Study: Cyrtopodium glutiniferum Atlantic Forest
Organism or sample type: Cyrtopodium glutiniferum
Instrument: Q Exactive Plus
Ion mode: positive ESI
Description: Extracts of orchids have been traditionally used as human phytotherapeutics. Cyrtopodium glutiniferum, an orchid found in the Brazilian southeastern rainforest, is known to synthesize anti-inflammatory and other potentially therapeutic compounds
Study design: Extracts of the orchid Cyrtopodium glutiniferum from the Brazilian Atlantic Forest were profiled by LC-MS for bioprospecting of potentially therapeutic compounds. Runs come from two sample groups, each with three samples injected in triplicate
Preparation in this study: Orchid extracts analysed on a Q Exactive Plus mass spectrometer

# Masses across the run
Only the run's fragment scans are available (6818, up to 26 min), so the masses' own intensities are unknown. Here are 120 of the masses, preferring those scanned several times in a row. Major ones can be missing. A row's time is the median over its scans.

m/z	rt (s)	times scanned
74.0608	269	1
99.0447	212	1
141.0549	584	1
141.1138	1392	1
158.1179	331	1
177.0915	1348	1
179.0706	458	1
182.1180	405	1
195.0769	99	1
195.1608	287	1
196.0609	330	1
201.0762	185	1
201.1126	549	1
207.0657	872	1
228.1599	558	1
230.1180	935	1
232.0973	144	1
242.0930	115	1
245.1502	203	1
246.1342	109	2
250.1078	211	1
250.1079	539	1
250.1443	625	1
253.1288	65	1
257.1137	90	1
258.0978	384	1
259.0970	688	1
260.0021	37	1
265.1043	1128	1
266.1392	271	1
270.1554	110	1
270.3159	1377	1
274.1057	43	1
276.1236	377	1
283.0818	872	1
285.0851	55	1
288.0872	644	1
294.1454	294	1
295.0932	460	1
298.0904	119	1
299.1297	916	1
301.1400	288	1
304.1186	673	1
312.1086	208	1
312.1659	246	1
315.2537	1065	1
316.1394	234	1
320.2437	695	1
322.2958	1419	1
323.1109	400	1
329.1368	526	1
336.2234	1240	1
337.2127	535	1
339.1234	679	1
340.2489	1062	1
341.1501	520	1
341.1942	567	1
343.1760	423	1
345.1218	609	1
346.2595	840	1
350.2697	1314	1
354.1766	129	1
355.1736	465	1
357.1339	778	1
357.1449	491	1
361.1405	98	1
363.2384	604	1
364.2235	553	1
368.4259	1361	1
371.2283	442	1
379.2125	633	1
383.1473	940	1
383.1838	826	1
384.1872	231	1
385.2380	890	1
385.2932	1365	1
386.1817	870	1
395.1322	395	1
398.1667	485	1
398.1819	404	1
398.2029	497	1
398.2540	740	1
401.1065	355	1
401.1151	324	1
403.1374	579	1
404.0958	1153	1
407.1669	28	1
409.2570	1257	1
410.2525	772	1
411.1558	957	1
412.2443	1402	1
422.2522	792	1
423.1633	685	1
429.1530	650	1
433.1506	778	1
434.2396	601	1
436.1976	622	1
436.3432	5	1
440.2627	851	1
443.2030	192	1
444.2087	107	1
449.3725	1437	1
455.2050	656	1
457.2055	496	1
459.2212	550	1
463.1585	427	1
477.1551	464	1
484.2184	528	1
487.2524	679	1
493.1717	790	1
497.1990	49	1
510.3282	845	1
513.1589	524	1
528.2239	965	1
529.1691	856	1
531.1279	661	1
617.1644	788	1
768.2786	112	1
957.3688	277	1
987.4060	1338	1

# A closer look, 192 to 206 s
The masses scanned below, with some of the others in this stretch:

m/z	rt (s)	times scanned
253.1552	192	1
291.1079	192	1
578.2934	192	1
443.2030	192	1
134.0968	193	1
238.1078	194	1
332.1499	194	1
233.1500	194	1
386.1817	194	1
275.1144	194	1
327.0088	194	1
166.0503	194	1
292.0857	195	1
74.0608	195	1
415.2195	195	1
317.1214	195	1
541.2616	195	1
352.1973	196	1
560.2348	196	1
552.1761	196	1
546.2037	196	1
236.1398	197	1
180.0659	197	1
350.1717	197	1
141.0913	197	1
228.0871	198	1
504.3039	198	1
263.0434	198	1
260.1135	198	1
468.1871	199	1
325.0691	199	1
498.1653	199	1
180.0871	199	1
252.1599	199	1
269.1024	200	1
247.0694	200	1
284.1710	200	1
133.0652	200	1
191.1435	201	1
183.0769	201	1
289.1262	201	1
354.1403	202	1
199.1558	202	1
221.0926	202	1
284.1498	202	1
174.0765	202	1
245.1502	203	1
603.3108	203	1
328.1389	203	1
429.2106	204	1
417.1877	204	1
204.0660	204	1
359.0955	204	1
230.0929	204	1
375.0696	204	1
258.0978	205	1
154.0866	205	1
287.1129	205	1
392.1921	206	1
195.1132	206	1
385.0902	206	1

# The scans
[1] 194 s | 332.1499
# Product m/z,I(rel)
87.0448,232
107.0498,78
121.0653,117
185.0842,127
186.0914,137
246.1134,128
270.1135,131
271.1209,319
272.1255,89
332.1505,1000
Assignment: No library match. Formula: undetermined. Mass differences fit C6H10O4 to 186.0914. By mass alone: 121.0653 C8H9O+, 107.0498 C7H7O+, 87.0448 C4H7O2+.

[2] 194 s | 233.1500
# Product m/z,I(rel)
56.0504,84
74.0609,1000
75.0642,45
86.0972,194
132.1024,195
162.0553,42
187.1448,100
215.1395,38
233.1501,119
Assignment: C10H21N2O4+; most likely C10H20N2O4 as [M+H]+. No structure assigned. Likely class: Carboxylic acids and derivatives.
Peak assignments: 56.0504 C3H6N+; 74.0609 C3H8NO+; 86.0972 C5H12N+; 132.1024 C6H14NO2+; 187.1448 C9H19N2O2+ (loss of CH2O2); 233.1501 C10H21N2O4+ (precursor)

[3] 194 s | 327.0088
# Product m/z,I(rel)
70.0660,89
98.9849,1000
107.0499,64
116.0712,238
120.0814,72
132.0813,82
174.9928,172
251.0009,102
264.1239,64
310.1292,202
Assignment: Best ion formula, uncertain: C9H19Cl3O4P+. This spectrum alone may not be enough to confirm it.

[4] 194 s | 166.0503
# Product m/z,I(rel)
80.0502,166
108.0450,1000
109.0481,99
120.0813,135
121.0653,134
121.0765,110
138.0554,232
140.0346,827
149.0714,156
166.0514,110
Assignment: C8H8NO3+; most likely C8H7NO3 as [M+H]+. No structure assigned.
Peak assignments: 80.0502 C5H6N+ (loss of C3H2O3); 108.0450 C6H6NO+ (loss of C2H2O2); 138.0554 C7H8NO2+ (loss of CO); 140.0346 C6H6NO3+ (loss of C2H2); 166.0514 C8H8NO3+ (precursor)

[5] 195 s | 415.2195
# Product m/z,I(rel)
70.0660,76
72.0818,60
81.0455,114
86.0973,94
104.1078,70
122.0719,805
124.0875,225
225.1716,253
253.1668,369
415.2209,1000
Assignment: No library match. Ranked ion formulas (unconfirmed): C18H31N4O7+ 0.25. Mass differences fit C6H10O5 to 253.1668. By mass alone: 124.0875 C6H10N3+, 122.0719 C6H8N3+, 104.1078 C5H14NO+, 86.0973 C5H12N+, 81.0455 C4H5N2+, 70.0660 C4H8N+.

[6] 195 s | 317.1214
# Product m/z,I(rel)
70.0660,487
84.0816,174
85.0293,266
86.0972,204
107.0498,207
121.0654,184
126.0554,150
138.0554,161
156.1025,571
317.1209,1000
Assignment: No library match. Formula: undetermined. By mass alone: 156.1025 C8H14NO2+, 138.0554 C7H8NO2+, 126.0554 C6H8NO2+, 121.0654 C8H9O+, 107.0498 C7H7O+, 86.0972 C5H12N+, 85.0293 C4H5O2+, 84.0816 C5H10N+.

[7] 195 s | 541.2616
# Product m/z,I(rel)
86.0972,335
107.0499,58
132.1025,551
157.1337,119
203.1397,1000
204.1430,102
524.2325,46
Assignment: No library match. Ranked ion formulas (unconfirmed): C23H45N2O8S2+ 0.11. By mass alone: 132.1025 C6H14NO2+, 107.0499 C7H7O+, 86.0972 C5H12N+.

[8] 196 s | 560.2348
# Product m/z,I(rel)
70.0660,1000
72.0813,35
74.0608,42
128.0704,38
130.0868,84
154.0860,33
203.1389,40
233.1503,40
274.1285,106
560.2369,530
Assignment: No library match. Formula: undetermined. By mass alone: 130.0868 C6H12NO2+, 70.0660 C4H8N+.

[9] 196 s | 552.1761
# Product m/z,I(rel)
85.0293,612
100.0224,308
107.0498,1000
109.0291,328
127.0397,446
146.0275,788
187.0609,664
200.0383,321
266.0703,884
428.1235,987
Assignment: C22H34NO13S+; most likely C22H33NO13S as [M+H]+. No structure assigned.
Peak assignments: 85.0293 C4H5O2+; 100.0224 C4H6NS+; 107.0498 C7H7O+; 109.0291 C6H5O2+; 127.0397 C6H7O3+; 146.0275 C5H8NO2S+; 187.0609 C8H11O5+; 200.0383 C8H10NO3S+; 266.0703 C9H16NO6S+; 428.1235 C15H26NO11S+

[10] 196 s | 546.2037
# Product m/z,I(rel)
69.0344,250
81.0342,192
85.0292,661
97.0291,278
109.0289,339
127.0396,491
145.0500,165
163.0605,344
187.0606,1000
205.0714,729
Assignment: C20H36NO16+; most likely C20H32O16 as [M+NH4]+. No structure assigned.
Peak assignments: 69.0344 C4H5O+; 81.0342 C5H5O+; 85.0292 C4H5O2+; 97.0291 C5H5O2+; 109.0289 C6H5O2+; 127.0396 C6H7O3+; 145.0500 C6H9O4+; 163.0605 C6H11O5+; 187.0606 C8H11O5+; 205.0714 C8H13O6+

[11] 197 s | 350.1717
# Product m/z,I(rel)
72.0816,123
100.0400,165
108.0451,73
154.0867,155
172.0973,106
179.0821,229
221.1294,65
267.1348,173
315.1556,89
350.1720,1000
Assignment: C17H24N3O5+; most likely C17H23N3O5 as [M+H]+. No structure assigned. This scan alone may not settle the call.
Peak assignments: 72.0816 C4H10N+; 100.0400 C4H6NO2+; 108.0451 C6H6NO+; 154.0867 C8H12NO2+; 172.0973 C8H14NO3+; 179.0821 C9H11N2O2+; 221.1294 C12H17N2O2+; 267.1348 C13H19N2O4+ (loss of C4H5NO); 350.1720 C17H24N3O5+ (precursor)

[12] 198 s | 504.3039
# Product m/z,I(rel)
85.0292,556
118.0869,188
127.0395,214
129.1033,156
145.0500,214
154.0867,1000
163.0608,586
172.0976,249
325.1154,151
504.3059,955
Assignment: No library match. Formula: undetermined. By mass alone: 172.0976 C8H14NO3+, 163.0608 C6H11O5+, 154.0867 C8H12NO2+, 145.0500 C6H9O4+, 129.1033 C6H13N2O+, 127.0395 C6H7O3+, 118.0869 C5H12NO2+, 85.0292 C4H5O2+.

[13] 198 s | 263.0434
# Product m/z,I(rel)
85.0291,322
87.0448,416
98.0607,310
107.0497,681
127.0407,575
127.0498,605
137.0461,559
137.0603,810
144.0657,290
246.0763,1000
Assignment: Best ion formula, uncertain: C10H12KN2O4+. This ion alone may not settle the call.
Peak assignments: 85.0291 C4H5O2+; 87.0448 C4H7O2+; 98.0607 C5H8NO+; 107.0497 C7H7O+; 137.0603 C8H9O2+; 144.0657 C6H10NO3+

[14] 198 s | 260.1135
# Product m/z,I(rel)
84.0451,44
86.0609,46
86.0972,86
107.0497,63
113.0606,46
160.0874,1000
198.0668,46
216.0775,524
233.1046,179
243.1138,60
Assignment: The ion is C11H18NO6+. This scan alone may not settle the call. Much of the strong signal is not assigned to this ion.

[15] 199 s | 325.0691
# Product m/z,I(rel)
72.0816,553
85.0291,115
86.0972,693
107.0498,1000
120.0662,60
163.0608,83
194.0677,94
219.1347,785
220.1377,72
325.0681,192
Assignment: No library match. Formula: undetermined. By mass alone: 163.0608 C6H11O5+, 120.0662 C4H10NO3+, 107.0498 C7H7O+, 86.0972 C5H12N+, 85.0291 C4H5O2+, 72.0816 C4H10N+.

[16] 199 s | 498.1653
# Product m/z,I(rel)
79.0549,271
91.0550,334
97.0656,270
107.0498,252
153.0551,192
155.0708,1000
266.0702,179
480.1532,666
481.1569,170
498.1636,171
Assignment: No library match. Formula: undetermined. By mass alone: 155.0708 C8H11O3+, 153.0551 C8H9O3+, 107.0498 C7H7O+, 97.0656 C6H9O+, 91.0550 C7H7+, 79.0549 C6H7+.

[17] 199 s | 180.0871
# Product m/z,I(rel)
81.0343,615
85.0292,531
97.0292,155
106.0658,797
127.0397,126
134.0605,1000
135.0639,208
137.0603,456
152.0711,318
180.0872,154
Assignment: Best ion formula, uncertain: C6H14NO5+. This scan alone may not settle the call.

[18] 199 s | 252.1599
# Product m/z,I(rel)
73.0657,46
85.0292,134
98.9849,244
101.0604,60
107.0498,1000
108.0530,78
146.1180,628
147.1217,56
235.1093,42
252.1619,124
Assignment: C14H22NO3+; most likely C14H21NO3 as [M+H]+. No structure assigned.
Peak assignments: 73.0657 C4H9O+; 85.0292 C4H5O2+; 101.0604 C5H9O2+; 107.0498 C7H7O+; 146.1180 C7H16NO2+; 252.1619 C14H22NO3+ (precursor)

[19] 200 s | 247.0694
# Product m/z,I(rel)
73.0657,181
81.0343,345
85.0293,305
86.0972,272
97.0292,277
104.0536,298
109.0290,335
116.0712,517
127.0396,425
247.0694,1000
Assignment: C10H12N2NaO4+; most likely C10H12N2O4 as [M+Na]+. No structure assigned. This ion alone may not settle the call.
Peak assignments: 73.0657 C4H9O+; 81.0343 C5H5O+; 85.0293 C4H5O2+; 97.0292 C5H5O2+; 109.0290 C6H5O2+; 116.0712 C5H10NO2+; 127.0396 C6H7O3+; 247.0694 C10H12N2NaO4+ (precursor)

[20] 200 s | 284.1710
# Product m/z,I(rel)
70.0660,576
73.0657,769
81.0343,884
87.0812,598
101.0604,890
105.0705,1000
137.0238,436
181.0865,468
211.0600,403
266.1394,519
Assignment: Best ion formula, uncertain: C11H26NO7+.
Peak assignments: 73.0657 C4H9O+; 81.0343 C5H5O+; 87.0812 C5H11O+; 101.0604 C5H9O2+; 105.0705 C8H9+; 137.0238 C7H5O3+; 181.0865 C10H13O3+

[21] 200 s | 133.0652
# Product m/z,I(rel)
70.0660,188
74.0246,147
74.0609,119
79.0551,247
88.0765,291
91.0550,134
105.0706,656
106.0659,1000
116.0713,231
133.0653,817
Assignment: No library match. Formula: undetermined. Mass differences fit CO to 105.0706, C2H2O to 91.0550. By mass alone: 105.0706 C8H9+, 91.0550 C7H7+, 79.0551 C6H7+.

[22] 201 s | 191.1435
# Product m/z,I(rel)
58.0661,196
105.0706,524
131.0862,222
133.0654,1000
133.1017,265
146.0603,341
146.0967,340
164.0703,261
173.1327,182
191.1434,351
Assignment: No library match. Formula: undetermined. Mass differences fit H2O to 173.1327. By mass alone: 146.0967 C10H12N+, 133.1017 C10H13+, 131.0862 C10H11+, 105.0706 C8H9+.

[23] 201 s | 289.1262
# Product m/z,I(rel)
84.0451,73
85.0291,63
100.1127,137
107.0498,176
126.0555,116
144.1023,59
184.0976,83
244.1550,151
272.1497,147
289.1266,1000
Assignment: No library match. Formula: undetermined. By mass alone: 144.1023 C7H14NO2+, 126.0555 C6H8NO2+, 107.0498 C7H7O+, 100.1127 C6H14N+, 85.0291 C4H5O2+, 84.0451 C4H6NO+.

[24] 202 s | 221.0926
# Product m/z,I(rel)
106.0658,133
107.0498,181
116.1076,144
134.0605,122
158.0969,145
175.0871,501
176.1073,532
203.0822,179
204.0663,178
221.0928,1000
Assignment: C11H13N2O3+; most likely C11H12N2O3 as [M+H]+. No structure assigned.
Peak assignments: 106.0658 C7H8N+; 107.0498 C7H7O+; 134.0605 C8H8NO+ (loss of C3H5NO2); 175.0871 C10H11N2O+ (loss of CH2O2); 203.0822 C11H11N2O2+ (loss of H2O); 204.0663 C11H10NO3+ (loss of NH3); 221.0928 C11H13N2O3+ (precursor)

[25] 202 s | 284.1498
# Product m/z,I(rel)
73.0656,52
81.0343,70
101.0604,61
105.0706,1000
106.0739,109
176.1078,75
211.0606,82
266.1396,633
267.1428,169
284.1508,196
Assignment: [M+H]+ of C14H21NO5; a weak lead is 3,4,5,6-tetrahydroxy-2-(2-phenylethylamino)hexanal, O=CC(NCCc1ccccc1)C(O)C(O)C(O)CO or something close to it.
Peak assignments: 73.0656 C4H9O+; 81.0343 C5H5O+; 101.0604 C5H9O2+; 105.0706 C8H9+; 176.1078 C11H14NO+; 211.0606 C10H11O5+ (loss of C4H11N); 266.1396 C14H20NO4+ (loss of H2O); 284.1508 C14H22NO5+ (precursor)
Chance of each structure for C14H21NO5 [M+H]+: 3,4,5,6-tetrahydroxy-2-(2-phenylethylamino)hexanal, O=CC(NCCc1ccccc1)C(O)C(O)C(O)CO: 10%; OCC1OC(O)C(NCCc2ccccc2)C(O)C1O (in silico): 4%; none of these: 86%

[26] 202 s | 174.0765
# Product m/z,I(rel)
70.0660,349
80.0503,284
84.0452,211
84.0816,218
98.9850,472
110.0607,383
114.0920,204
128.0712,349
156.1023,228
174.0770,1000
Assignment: The ion is C7H12NO4+.
Peak assignments: 70.0660 C4H8N+; 80.0503 C5H6N+ (loss of C2H6O4); 84.0452 C4H6NO+ (loss of C3H6O3); 84.0816 C5H10N+ (loss of C2H2O4); 110.0607 C6H8NO+ (loss of CH2O2 + H2O); 128.0712 C6H10NO2+ (loss of CH2O2); 174.0770 C7H12NO4+ (precursor)

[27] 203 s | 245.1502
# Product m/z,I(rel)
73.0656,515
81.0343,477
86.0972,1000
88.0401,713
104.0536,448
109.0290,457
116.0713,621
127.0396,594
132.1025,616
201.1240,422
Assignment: C11H21N2O4+; most likely C11H20N2O4 as [M+H]+. No structure assigned.
Peak assignments: 73.0656 C4H9O+; 81.0343 C5H5O+; 86.0972 C5H12N+; 88.0401 C3H6NO2+; 109.0290 C6H5O2+; 116.0713 C5H10NO2+; 127.0396 C6H7O3+; 132.1025 C6H14NO2+; 201.1240 C9H17N2O3+ (loss of C2H4O)

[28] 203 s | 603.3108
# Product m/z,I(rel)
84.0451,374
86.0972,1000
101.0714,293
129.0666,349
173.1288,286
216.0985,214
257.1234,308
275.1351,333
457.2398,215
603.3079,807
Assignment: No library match. Ranked ion formulas (unconfirmed): C24H43N8O10+ 0.15. By mass alone: 129.0666 C5H9N2O2+, 101.0714 C4H9N2O+, 86.0972 C5H12N+, 84.0451 C4H6NO+.

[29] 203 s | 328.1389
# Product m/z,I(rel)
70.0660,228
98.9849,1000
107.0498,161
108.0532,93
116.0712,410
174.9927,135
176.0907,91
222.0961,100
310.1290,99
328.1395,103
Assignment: Best ion formula, uncertain: C18H19N2O4+. What was isolated is the M+1 isotope of that ion.

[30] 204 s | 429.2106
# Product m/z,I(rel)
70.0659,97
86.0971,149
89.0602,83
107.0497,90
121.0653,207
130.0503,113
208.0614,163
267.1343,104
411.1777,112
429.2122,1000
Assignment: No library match. Formula: undetermined. By mass alone: 130.0503 C5H8NO3+, 121.0653 C8H9O+, 107.0497 C7H7O+, 89.0602 C4H9O2+, 86.0971 C5H12N+, 70.0659 C4H8N+.

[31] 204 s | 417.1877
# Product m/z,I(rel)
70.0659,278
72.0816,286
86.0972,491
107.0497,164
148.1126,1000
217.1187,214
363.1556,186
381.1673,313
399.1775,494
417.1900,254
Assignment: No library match. Ranked ion formulas (unconfirmed): C18H29N2O9+ 0.79. The first would be C18H28N2O9 as [M+H]+. Under C18H29N2O9+: fragment formulas: 399.1775 C18H27N2O8+, 381.1673 C18H25N2O7+, 217.1187 C9H17N2O4+, 148.1126 C10H14N+, 107.0497 C7H7O+, 86.0972 C5H12N+, 72.0816 C4H10N+, 70.0659 C4H8N+. Mass differences fit H2O to 399.1775, 2 H2O to 381.1673.

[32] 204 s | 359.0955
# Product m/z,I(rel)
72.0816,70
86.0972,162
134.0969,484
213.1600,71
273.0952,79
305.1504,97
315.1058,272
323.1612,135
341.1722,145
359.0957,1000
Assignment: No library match. Formula: undetermined. Mass differences fit CO2 to 315.1058, C3H2O3 to 273.0952. By mass alone: 134.0969 C9H12N+, 86.0972 C5H12N+, 72.0816 C4H10N+.

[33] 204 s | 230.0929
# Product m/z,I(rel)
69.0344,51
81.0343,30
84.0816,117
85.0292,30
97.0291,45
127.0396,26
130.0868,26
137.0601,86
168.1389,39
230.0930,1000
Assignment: C12H12N3O2+; most likely C12H11N3O2 as [M+H]+. No structure assigned.
Peak assignments: 69.0344 C4H5O+; 81.0343 C5H5O+; 85.0292 C4H5O2+; 97.0291 C5H5O2+; 137.0601 C8H9O2+ (loss of C4H3N3); 230.0930 C12H12N3O2+ (precursor)

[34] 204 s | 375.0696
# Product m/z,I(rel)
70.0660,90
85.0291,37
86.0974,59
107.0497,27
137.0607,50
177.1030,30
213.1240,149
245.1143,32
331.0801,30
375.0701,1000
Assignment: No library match. Formula: undetermined. Mass differences fit CO2 to 331.0801. By mass alone: 137.0607 C8H9O2+, 107.0497 C7H7O+, 85.0291 C4H5O2+.

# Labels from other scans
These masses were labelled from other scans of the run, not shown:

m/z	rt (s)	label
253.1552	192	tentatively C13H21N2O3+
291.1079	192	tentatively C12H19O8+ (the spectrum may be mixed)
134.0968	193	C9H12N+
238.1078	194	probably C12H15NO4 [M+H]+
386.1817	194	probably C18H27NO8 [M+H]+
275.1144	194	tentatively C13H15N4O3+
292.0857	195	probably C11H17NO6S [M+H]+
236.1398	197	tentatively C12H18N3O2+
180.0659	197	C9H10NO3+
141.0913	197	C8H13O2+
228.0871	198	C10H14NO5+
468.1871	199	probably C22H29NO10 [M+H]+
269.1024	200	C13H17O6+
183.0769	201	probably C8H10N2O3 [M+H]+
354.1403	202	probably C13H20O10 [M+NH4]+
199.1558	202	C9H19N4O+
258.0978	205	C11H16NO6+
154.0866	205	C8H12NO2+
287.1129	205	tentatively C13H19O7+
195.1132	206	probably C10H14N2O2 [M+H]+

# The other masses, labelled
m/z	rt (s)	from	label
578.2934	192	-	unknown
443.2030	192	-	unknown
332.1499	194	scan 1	unknown
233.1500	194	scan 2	probably C10H20N2O4 [M+H]+
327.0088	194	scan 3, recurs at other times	tentatively C9H19Cl3O4P+ (perhaps background, or a peak's tail)
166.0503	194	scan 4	probably C8H7NO3 [M+H]+
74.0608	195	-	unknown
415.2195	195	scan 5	unknown
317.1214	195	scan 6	unknown
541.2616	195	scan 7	unknown
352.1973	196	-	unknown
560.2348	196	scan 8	unknown
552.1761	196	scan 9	probably C22H33NO13S [M+H]+
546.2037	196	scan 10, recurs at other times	probably C20H32O16 [M+NH4]+ (perhaps background, or a peak's tail)
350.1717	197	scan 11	probably C17H23N3O5 [M+H]+
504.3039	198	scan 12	unknown
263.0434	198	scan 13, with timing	probably [M+K]+ of the molecule that gives 247.0694 (C10H12N2O4)
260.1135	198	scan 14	probably C11H18NO6+ (the spectrum may be mixed)
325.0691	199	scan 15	unknown
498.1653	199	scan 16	unknown
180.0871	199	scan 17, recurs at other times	tentatively C6H14NO5+ (perhaps background, or a peak's tail)
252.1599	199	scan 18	probably C14H21NO3 [M+H]+
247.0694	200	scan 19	probably C10H12N2O4 [M+Na]+
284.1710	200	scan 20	tentatively C11H26NO7+
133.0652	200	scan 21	unknown
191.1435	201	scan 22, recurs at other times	unknown (perhaps background, or a peak's tail)
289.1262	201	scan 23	unknown
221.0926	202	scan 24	probably C11H12N2O3 [M+H]+
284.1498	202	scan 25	tentatively 3,4,5,6-tetrahydroxy-2-(2-phenylethylamino)hexanal or an isomer, C14H21NO5 [M+H]+
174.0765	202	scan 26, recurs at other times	C7H12NO4+ (perhaps background, or a peak's tail)
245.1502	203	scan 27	probably C11H20N2O4 [M+H]+
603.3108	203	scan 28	unknown
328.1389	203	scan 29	perhaps an isotope peak of C18H19N2O4+
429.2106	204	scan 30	unknown
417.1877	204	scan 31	unknown
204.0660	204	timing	probably [M+H-NH3]+ of the molecule that gives 221.0926 (C11H12N2O3)
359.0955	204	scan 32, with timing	probably [M+Na]+ of the molecule that gives 354.1403 (C13H20O10)
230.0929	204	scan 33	probably C12H11N3O2 [M+H]+
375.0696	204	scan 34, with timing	probably [M+K]+ of the molecule that gives 354.1403 (C13H20O10)
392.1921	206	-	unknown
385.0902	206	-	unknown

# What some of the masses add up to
- At 200 s, 2 masses probably come from one molecule, C10H12N2O4: 247.0694 [M+Na]+ and 263.0434 [M+K]+.
- At 202 s, 3 masses probably come from one molecule, C13H20O10: 354.1403 [M+NH4]+, 359.0955 [M+Na]+ and 375.0696 [M+K]+.
- At 202 s, 2 masses probably come from one molecule, C11H12N2O3: 221.0926 [M+H]+ and 204.0660 [M+H-NH3]+.